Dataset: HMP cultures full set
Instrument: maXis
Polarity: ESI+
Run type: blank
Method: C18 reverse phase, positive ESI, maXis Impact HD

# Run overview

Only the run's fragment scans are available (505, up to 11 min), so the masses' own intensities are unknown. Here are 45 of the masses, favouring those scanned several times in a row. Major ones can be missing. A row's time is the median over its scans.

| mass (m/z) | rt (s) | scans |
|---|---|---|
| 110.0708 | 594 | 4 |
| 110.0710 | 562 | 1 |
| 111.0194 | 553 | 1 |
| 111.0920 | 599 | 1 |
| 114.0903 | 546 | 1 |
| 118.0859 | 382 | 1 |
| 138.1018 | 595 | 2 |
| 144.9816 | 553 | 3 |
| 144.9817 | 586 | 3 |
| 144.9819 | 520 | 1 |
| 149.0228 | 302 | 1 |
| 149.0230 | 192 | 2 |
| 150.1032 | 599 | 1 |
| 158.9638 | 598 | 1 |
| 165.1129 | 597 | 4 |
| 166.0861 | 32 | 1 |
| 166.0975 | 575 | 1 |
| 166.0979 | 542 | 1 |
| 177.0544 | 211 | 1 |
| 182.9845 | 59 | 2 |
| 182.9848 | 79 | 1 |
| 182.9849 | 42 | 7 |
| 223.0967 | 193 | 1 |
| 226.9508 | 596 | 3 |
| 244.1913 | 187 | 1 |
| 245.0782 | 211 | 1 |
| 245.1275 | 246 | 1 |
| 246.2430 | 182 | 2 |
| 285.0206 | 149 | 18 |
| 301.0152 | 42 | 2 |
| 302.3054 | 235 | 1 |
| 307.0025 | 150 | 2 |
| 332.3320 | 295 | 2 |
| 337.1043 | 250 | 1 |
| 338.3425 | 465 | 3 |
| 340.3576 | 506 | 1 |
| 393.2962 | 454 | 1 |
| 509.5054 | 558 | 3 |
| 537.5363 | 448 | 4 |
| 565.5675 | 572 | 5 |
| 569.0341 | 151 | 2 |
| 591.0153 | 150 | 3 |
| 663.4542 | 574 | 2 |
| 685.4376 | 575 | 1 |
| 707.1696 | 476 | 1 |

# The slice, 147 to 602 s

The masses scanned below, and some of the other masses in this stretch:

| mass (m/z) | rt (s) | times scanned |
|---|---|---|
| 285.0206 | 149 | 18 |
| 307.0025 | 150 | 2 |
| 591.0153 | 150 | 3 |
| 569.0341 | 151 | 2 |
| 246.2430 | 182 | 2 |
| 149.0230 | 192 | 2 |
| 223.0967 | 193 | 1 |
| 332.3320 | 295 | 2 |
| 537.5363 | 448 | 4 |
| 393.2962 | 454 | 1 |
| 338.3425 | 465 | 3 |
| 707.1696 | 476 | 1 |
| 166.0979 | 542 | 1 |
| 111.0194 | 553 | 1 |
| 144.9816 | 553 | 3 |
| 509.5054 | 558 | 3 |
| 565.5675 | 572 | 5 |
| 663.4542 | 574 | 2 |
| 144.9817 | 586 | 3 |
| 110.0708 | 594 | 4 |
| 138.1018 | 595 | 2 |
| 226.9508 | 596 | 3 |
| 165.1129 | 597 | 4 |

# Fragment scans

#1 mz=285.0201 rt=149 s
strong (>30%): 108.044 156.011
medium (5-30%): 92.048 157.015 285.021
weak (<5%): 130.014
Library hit: Sulfachloropyridazine; C10H9ClN4O2S; [M+H]+; Nc1ccc(S(=O)(=O)Nc2ccc(Cl)nn2)cc1. Could also be Sulfaclozine (Nc1ccc(S(=O)(=O)Nc2cncc(Cl)n2)cc1). Compound class: Benzenoids > Benzene and substituted derivatives.
Assigned peaks:
  m/z 285.021 C10H10ClN4O2S+ precursor
  m/z 156.011 C6H6NO2S+
  m/z 108.044 C6H6NO+
  m/z 92.048 C6H6N+

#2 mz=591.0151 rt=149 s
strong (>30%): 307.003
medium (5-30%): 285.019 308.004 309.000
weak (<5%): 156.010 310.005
Appears at about the same time as scan 1, and together they fit one molecule, C10H9ClN4O2S, as [M+H]+ there and [2M+Na]+ here. That would make the ion C20H18Cl2N8NaO4S2+.

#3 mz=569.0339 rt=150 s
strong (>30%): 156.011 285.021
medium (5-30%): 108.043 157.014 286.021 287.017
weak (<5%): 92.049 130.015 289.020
Appears at about the same time as scan 1, and together they fit one molecule, C10H9ClN4O2S, as [M+H]+ there and [2M+H]+ here. The ion is then C20H19Cl2N8O4S2+.

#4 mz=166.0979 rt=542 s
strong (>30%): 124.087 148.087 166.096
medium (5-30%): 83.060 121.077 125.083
Likely formula C8H11N3O ([M+H]+, ion C8H12N3O+). (p = 0.98).
Assigned peaks:
  m/z 166.096 C8H12N3O+ precursor
  m/z 148.087 C8H10N3+
  m/z 124.087 C6H10N3+
  m/z 121.077 C7H9N2+
  m/z 83.060 C4H7N2+

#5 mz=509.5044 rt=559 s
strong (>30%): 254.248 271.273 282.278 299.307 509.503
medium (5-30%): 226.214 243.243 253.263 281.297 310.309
Likely formula C32H64N2O2 ([M+H]+, ion C32H65N2O2+). (p = 0.92). Likely class: Fatty Acyls.
Ranked candidates for C32H64N2O2 [M+H]+:
  N-[2-(tetradecanoylamino)ethyl]hexadecanamide, CCCCCCCCCCCCCCCC(=O)NCCNC(=O)CCCCCCCCCCCCC (50%)
  other (50%)
Assigned peaks:
  m/z 509.503 C32H65N2O2+ precursor
  m/z 310.309 C20H40NO+
  m/z 282.278 C18H36NO+
  m/z 271.273 C16H35N2O+
  m/z 254.248 C16H32NO+
  m/z 253.263 C16H33N2+
  m/z 243.243 C14H31N2O+

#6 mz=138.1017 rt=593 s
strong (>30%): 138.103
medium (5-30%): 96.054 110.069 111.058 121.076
Likely formula C7H11N3 ([M+H]+, ion C7H12N3+). (p = 0.90).
Ranked candidates for C7H11N3 [M+H]+:
  4,5,6,7-tetrahydrobenzimidazol-1-amine, Nn1cnc2c1CCCC2 (16%)
  4-methyl-4,5,6,7-tetrahydro-1H-pyrazolo[5,4-b]pyridine, CC1CCNc2[nH]ncc21 (6%)
  1,2,3,4,6,7-hexahydropyrido[3,4-b]pyrazine, C1=C2NCCNC2=CNC1 (6%)
  5,6,7,8-tetrahydroimidazo[1,2-a]pyridin-3-amine, Nc1cnc2n1CCCC2 (4%)
  other (68%)
Assigned peaks:
  m/z 138.103 C7H12N3+ precursor
  m/z 121.076 C7H9N2+
  m/z 96.054 C4H6N3+

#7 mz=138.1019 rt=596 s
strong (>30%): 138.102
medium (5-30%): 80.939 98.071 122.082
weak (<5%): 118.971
Ion formula C7H12N3+; adduct and structure open. A better scan would help confirm this.

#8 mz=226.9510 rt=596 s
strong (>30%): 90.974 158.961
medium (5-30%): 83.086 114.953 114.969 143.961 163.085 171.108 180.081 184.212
Best ion formula, uncertain: C5H7O4S3+. A better scan would help confirm this. Much of the strong signal is not assigned to this ion.

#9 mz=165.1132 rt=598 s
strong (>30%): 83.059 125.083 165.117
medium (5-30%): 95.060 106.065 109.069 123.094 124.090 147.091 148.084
The ion at 83.059 would be the monomer if this is a proton-bound dimer. Small ions: 106.065 C7H8N+. Formula: undetermined. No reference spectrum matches.

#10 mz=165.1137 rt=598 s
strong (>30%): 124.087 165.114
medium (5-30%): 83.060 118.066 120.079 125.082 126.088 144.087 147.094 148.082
Best ion formula, uncertain: C8H13N4+. (p = 0.89).
Assigned peaks:
  m/z 165.114 C8H13N4+ precursor
  m/z 125.082 C5H9N4+
  m/z 124.087 C6H10N3+
  m/z 83.060 C4H7N2+

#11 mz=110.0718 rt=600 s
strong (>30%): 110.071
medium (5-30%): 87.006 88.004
Best ion formula, uncertain: C5H8N3+. A better scan would help confirm this.

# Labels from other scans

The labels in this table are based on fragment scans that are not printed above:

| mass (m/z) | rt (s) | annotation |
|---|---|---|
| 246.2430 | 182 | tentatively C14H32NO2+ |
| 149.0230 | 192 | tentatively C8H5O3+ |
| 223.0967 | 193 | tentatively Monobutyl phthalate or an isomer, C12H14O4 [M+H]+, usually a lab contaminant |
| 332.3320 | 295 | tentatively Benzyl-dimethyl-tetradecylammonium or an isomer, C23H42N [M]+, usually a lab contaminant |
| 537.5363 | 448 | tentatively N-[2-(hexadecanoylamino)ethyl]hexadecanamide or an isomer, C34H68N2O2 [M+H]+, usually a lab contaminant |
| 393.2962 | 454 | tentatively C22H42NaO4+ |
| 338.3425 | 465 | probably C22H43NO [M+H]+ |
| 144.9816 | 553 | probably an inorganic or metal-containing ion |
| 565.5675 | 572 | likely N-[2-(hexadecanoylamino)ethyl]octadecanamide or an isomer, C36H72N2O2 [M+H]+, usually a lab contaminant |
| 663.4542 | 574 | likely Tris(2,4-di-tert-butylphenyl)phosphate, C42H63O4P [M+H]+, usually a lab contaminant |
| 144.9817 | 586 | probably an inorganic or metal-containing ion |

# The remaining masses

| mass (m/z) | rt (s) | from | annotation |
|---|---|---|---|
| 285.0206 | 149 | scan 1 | putatively Sulfachloropyridazine or an isomer, C10H9ClN4O2S [M+H]+, often an added standard |
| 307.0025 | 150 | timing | probably [M+Na]+ of the molecule that gives 285.0206 (putatively Sulfachloropyridazine or an isomer), often an added standard |
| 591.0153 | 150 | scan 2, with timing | probably [2M+Na]+ of the molecule that gives 285.0206 (putatively Sulfachloropyridazine or an isomer), often an added standard |
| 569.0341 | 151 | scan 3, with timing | probably [2M+H]+ of the molecule that gives 285.0206 (putatively Sulfachloropyridazine or an isomer), often an added standard |
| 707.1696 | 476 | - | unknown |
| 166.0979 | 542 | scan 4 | probably C8H11N3O [M+H]+ |
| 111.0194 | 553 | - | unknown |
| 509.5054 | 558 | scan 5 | probably C32H64N2O2 [M+H]+ |
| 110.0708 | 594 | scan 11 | tentatively C5H8N3+ |
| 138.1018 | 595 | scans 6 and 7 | probably C7H11N3 [M+H]+ |
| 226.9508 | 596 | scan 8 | tentatively C5H7O4S3+ (the spectrum may be mixed) |
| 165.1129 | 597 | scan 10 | tentatively C8H13N4+ |

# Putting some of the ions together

- At 149 s, 4 masses probably come from one molecule, putatively Sulfachloropyridazine or an isomer (C10H9ClN4O2S), often an added standard: 285.0206 [M+H]+, 307.0025 [M+Na]+, 569.0341 [2M+H]+ and 591.0153 [2M+Na]+.